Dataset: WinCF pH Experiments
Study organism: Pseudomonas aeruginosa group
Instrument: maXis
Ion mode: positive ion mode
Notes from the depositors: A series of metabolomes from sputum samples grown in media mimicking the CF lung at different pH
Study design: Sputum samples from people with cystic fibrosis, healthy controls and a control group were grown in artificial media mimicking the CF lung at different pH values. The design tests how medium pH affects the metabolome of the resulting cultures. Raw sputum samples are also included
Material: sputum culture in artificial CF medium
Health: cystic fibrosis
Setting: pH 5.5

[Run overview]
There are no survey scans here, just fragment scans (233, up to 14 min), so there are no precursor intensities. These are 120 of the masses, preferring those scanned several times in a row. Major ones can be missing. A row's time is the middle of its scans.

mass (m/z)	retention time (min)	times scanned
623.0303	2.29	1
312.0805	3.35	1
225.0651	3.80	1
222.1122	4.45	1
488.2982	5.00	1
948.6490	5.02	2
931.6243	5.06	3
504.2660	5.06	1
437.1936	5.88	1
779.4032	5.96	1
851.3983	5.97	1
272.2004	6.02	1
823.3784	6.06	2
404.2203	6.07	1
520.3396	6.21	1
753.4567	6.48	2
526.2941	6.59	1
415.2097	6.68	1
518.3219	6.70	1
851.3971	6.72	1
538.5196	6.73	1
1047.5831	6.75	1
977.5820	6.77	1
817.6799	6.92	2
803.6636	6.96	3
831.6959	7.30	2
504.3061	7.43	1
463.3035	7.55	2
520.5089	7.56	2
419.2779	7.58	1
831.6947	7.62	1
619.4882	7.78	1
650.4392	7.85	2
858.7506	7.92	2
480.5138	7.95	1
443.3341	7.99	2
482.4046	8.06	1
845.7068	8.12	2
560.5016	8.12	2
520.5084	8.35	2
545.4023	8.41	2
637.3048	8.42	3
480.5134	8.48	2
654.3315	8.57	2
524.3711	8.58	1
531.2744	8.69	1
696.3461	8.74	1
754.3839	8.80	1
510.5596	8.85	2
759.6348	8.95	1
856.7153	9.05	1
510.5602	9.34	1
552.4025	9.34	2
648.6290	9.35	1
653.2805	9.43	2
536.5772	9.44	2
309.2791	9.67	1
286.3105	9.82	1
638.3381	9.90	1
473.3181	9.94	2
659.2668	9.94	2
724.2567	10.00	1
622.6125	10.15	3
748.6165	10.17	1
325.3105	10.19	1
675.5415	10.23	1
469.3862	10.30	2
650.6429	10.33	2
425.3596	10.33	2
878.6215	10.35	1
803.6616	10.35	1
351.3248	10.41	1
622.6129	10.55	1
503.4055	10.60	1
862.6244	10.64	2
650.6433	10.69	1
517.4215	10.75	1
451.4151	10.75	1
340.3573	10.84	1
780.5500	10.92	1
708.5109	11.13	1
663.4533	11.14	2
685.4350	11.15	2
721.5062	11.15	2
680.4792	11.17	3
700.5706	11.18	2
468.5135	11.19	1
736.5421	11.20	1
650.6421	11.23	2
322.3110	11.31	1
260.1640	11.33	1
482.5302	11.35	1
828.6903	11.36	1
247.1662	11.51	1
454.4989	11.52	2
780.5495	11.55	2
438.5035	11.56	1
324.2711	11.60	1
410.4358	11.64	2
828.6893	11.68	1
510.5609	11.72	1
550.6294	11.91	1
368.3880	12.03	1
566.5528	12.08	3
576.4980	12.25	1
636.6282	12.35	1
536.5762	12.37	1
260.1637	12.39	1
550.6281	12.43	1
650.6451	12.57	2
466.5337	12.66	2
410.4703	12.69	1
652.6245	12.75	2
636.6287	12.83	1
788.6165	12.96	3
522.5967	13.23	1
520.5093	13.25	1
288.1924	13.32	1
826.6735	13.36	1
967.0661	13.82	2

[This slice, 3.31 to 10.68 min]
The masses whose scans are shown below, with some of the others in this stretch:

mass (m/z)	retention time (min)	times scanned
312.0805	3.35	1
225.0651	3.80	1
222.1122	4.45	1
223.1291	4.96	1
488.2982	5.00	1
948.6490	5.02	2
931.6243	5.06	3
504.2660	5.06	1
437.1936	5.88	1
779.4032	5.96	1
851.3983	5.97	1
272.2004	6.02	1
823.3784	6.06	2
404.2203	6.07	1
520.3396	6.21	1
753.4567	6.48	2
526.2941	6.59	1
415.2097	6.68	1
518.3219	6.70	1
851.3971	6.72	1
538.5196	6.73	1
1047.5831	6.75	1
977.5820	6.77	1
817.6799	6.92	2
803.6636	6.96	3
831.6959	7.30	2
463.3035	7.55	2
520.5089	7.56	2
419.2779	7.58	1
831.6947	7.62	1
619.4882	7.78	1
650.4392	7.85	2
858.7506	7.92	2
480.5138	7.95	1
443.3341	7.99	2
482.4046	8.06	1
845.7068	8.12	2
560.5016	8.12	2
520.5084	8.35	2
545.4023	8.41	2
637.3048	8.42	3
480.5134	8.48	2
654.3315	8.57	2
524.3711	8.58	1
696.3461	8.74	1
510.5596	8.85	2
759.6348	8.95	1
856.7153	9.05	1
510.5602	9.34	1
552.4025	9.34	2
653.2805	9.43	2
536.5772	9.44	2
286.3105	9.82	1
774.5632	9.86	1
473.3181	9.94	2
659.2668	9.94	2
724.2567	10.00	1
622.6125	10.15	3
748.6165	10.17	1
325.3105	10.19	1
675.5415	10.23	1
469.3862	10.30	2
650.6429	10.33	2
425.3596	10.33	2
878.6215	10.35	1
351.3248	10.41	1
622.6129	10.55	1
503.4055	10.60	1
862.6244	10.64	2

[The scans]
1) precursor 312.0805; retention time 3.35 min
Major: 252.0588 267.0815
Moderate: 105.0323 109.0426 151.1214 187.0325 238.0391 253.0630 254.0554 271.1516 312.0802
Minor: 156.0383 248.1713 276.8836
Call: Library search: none. Formula: undetermined. Losses from the precursor: C2H4O2 to 252.0588.

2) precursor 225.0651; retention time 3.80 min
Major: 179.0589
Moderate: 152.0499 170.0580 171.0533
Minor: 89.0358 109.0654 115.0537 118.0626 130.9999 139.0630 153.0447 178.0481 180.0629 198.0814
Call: The ion is C13H9N2O2+. This scan alone may not settle the call.

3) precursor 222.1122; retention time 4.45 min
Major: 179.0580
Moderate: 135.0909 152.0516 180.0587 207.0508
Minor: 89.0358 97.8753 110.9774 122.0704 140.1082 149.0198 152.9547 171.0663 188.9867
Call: Likely formula C12H15NO3 ([M+H]+, ion C12H16NO3+). Some main peaks are unassigned, so the spectrum may be mixed.

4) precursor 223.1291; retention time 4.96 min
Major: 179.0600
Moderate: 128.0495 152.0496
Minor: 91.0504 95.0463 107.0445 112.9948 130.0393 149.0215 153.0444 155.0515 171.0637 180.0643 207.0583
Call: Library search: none. Formula: undetermined.

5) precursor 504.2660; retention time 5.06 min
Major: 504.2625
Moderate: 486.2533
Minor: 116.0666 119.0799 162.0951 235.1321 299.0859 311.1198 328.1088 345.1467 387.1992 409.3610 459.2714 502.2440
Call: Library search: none. Formula: undetermined. Losses from the precursor: H2O to 486.2533.

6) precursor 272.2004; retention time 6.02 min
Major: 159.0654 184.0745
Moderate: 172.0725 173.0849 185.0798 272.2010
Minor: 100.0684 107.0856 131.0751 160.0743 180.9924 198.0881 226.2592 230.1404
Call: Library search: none. Formula: undetermined. By mass alone: 107.0856 C8H11+.

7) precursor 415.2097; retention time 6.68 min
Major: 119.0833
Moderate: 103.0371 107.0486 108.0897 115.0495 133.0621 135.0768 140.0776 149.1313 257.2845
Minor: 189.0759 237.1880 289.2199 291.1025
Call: Tentative composition C22H32NaO6+. Estimated probability 0.81.
Peak assignments:
  107.0486: C7H7O+
  133.0621: C7H10NaO+
  135.0768: C7H12NaO+
  149.1313: C11H17+
  189.0759: C8H13O5+

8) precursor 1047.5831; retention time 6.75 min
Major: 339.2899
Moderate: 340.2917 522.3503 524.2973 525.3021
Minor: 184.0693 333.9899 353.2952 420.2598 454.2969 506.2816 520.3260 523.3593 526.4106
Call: Tentative composition C48H93N2O18P2+. Another ion of the same compound would help confirm this. Estimated probability 0.70.

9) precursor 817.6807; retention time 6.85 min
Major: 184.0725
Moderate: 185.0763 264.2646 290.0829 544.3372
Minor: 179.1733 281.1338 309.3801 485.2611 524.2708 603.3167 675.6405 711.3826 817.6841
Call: Tentatively the lipid PC O-38:2 (C46H90NO7P, [M+NH4]+).

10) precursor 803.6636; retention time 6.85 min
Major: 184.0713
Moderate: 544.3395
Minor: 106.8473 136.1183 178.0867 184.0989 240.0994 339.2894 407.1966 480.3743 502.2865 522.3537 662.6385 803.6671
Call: Tentative composition C45H92N2O7P+.

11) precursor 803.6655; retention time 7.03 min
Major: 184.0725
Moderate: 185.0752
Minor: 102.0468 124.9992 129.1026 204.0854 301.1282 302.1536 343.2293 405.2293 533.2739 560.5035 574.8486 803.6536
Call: Tentative composition C45H92N2O7P+.
Peak assignments:
  124.9992: C2H6O4P+
  129.1026: C6H13N2O+
  803.6536: C45H92N2O7P+ precursor

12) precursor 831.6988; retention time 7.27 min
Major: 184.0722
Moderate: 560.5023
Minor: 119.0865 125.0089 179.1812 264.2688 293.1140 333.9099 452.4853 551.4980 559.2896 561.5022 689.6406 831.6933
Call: Tentative composition C47H96N2O7P+.
Peak assignments:
  264.2688: C18H34N+
  561.5022: C33H70O4P+
  831.6933: C47H96N2O7P+ precursor

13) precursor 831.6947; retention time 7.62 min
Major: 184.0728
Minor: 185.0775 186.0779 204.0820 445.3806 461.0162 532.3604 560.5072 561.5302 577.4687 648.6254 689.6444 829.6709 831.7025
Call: Probably SM 42:1;O3, C47H95N2O7P, as [M+H]+. Estimated probability 0.75.
Peak assignments:
  577.4687: C31H66N2O5P+
  648.6254: C42H82NO3+
  831.7025: C47H96N2O7P+ precursor

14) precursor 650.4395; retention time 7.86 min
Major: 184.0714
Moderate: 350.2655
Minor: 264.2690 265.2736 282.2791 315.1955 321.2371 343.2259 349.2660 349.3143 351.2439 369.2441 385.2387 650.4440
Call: Tentative composition C33H65NO9P+.

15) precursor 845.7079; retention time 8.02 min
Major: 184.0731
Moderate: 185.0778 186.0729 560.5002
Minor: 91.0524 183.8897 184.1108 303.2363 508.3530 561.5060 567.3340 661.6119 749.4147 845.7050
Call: Likely formula C48H94NO7P ([M+NH4]+, ion C48H98N2O7P+). Estimated probability 0.75.
Peak assignments:
  184.1108: C13H14N+
  845.7050: C48H98N2O7P+ precursor

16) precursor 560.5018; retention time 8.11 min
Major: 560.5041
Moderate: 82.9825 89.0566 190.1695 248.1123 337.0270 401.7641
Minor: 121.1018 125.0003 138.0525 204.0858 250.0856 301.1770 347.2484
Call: The ion is C34H67NNaO3+. Another ion of the same compound would help confirm this.

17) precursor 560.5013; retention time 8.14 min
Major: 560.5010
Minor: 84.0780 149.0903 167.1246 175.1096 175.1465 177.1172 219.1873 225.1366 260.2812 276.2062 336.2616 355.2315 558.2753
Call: The ion is C34H67NNaO3+. Another ion of the same compound would help confirm this.

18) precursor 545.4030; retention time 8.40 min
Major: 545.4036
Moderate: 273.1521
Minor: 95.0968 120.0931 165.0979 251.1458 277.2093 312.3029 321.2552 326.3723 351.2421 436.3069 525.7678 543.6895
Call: Tentative composition C28H58NaO8+. Another ion of the same compound would help confirm this.

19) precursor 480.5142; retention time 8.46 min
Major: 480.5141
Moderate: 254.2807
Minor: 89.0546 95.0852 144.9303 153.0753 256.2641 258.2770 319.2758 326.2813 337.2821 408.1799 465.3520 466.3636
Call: Tentative composition C32H66NO+.

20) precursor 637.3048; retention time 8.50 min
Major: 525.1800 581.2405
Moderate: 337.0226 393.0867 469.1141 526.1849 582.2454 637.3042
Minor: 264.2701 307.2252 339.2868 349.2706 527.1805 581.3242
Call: Tentative composition C33H51O8P2+. Estimated probability 0.58.
Peak assignments:
  307.2252: C19H31O3+
  337.0226: C11H15O8P2+
  339.2868: C21H39O3+
  393.0867: C15H23O8P2+
  469.1141: C21H27O8P2+
  525.1800: C25H35O8P2+
  581.2405: C29H43O8P2+
  637.3042: C33H51O8P2+ precursor
Chance of each structure for C33H50O8P2 [M+H]+:
  CC(C)(C)c1ccc(OP2(=O)OCC3(CO2)COP(=O)(Oc2ccc(C(C)(C)C)cc2C(C)(C)C)OC3)c(C(C)(C)C)c1 (0.47)
  something else (0.53)

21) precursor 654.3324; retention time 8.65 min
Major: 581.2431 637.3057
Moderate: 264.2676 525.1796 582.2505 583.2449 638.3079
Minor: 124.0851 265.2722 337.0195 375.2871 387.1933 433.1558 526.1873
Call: Tentative composition C33H54NO8P2+. The call may need more than this one scan. Estimated probability 0.67.
Peak assignments:
  264.2676: C18H34N+
  375.2871: C24H39O3+
  525.1796: C25H35O8P2+
  581.2431: C29H43O8P2+
  582.2505: C29H44O8P2+•
  583.2449: C28H43NO8P2+•
  637.3057: C33H51O8P2+

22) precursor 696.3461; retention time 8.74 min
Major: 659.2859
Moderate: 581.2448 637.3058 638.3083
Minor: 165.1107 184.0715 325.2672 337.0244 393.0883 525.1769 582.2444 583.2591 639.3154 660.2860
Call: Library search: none. Formula: undetermined.

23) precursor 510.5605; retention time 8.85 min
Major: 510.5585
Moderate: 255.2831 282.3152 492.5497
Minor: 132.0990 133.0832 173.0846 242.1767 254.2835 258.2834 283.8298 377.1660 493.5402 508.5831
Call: Tentative composition C34H72NO+.

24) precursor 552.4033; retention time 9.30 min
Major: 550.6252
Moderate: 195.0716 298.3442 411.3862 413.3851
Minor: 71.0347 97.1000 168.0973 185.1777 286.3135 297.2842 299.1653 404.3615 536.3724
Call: The ion is C28H59NO7P+. This scan alone may not settle the call.

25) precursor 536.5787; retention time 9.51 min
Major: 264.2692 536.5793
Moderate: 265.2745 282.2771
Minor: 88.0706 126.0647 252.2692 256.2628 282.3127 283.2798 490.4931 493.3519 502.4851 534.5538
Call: Tentative composition C36H74NO+. This scan alone may not settle the call. Estimated probability 0.78.
Peak assignments:
  252.2692: C17H34N+
  256.2628: C16H34NO+
  264.2692: C18H34N+
  282.2771: C18H36NO+
  536.5793: C36H74NO+ precursor
Chance of each structure for C36H73NO [M+H]+:
  N-octadecyloctadecanamide, CCCCCCCCCCCCCCCCCCNC(=O)CCCCCCCCCCCCCCCCC (0.15)
  16-methyl-N-(16-methylheptadecyl)heptadecanamide, CC(C)CCCCCCCCCCCCCCCNC(=O)CCCCCCCCCCCCCCC(C)C (0.04)
  something else (0.81)

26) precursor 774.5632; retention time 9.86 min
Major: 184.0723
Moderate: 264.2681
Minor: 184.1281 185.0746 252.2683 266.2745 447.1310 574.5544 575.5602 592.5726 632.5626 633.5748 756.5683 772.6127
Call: Tentatively the lipid PC 34:2;O (C42H80NO9P, [M+H]+). Estimated probability 0.60.
Peak assignments:
  252.2683: C17H34N+
  264.2681: C18H34N+
  574.5544: C38H72NO2+
  632.5626: C40H74NO4+

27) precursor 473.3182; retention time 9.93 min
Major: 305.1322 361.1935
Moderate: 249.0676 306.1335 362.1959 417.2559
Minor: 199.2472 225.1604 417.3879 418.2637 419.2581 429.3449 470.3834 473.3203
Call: The ion is C29H46O3P+. This scan alone may not settle the call.

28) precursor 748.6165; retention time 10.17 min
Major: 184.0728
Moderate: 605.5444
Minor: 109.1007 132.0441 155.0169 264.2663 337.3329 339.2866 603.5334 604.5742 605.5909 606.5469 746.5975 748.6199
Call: Likely formula C42H86NO7P ([M+H]+, ion C42H87NO7P+). Estimated probability 0.83. Class: Glycerophospholipids. This scan alone may not settle the call.
Peak assignments:
  109.1007: C8H13+
  132.0441: C8H6NO+
  603.5334: C39H71O4+
  748.6199: C42H87NO7P+ precursor

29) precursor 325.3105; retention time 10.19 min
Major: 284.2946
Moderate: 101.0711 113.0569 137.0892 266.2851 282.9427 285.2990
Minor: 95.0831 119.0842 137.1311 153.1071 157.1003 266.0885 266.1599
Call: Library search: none. Formula: undetermined. By mass alone: 101.0711 C4H9N2O+.

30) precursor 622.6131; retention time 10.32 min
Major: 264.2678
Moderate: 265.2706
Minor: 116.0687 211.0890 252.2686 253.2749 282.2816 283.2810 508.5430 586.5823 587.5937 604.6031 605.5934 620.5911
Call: Likely formula C40H79NO3 ([M+H]+, ion C40H80NO3+). Estimated probability 0.96. Class: Sphingolipids.
Peak assignments:
  252.2686: C17H34N+
  264.2678: C18H34N+
  604.6031: C40H78NO2+

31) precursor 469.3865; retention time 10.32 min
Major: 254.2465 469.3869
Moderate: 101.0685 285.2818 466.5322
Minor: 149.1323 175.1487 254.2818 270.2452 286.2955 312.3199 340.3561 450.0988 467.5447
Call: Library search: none. Formula: undetermined. By mass alone: 149.1323 C11H17+.

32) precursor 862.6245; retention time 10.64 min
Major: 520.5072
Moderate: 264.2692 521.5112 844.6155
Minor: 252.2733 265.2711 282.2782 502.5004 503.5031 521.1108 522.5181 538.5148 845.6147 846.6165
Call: Tentatively the lipid Hex2Cer 34:1;O2 (C46H87NO13, [M+H]+). Estimated probability 0.60.
Peak assignments:
  264.2692: C18H34N+
  282.2782: C18H36NO+
  502.5004: C34H64NO+
  520.5072: C34H66NO2+
  844.6155: C46H86NO12+

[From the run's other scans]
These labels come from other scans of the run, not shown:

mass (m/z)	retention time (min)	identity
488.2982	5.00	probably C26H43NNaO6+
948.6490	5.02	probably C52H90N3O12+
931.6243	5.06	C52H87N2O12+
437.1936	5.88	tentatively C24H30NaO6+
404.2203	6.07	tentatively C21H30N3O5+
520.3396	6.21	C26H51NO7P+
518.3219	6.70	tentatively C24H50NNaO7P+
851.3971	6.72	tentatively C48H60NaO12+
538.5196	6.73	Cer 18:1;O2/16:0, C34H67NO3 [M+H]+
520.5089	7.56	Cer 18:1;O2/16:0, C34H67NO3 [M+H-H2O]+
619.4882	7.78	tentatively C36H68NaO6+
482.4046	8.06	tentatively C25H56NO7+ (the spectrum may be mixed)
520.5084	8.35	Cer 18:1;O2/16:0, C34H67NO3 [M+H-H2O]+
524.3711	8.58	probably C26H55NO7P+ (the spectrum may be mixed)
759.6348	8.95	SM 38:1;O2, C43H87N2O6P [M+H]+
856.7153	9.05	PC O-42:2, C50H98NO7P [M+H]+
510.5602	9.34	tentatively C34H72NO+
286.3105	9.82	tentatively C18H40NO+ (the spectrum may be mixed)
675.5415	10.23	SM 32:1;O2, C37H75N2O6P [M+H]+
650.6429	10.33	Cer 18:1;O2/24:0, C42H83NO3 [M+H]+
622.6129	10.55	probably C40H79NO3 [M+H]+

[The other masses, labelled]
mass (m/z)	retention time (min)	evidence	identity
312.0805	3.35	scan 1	not assigned
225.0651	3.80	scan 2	probably C13H9N2O2+
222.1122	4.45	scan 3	probably C12H15NO3 [M+H]+ (the spectrum may be mixed)
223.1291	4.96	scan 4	not assigned
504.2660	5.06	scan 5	not assigned
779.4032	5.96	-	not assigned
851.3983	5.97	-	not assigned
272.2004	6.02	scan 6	not assigned
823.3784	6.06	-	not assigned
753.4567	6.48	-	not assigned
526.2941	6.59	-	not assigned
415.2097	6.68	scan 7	tentatively C22H32NaO6+
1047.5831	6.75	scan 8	tentatively C48H93N2O18P2+
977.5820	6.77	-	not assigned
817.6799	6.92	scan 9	tentatively PC O-38:2, C46H90NO7P [M+NH4]+
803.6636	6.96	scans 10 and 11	tentatively C45H92N2O7P+
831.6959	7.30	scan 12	tentatively C47H96N2O7P+
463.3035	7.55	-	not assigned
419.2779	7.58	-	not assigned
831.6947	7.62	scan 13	likely SM 42:1;O3, C47H95N2O7P [M+H]+
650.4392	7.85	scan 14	tentatively C33H65NO9P+
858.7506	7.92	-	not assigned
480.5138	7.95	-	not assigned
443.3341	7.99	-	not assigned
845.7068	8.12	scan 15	probably C48H94NO7P [M+NH4]+
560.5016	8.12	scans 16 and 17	probably C34H67NNaO3+
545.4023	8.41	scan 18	tentatively C28H58NaO8+
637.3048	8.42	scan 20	tentatively C33H51O8P2+
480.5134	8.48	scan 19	tentatively C32H66NO+
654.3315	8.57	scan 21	tentatively C33H54NO8P2+
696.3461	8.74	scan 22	not assigned
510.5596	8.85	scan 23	tentatively C34H72NO+
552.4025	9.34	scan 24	probably C28H59NO7P+
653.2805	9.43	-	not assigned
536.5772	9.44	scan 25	tentatively C36H74NO+
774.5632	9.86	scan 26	tentatively PC 34:2;O, C42H80NO9P [M+H]+
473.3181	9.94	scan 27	probably C29H46O3P+
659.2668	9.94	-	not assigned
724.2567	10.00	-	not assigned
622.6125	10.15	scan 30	probably C40H79NO3 [M+H]+
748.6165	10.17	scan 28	probably C42H86NO7P [M+H]+
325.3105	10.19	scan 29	not assigned
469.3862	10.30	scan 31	not assigned
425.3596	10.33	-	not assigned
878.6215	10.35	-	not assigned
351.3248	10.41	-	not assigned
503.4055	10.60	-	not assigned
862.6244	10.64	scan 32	tentatively Hex2Cer 34:1;O2, C46H87NO13 [M+H]+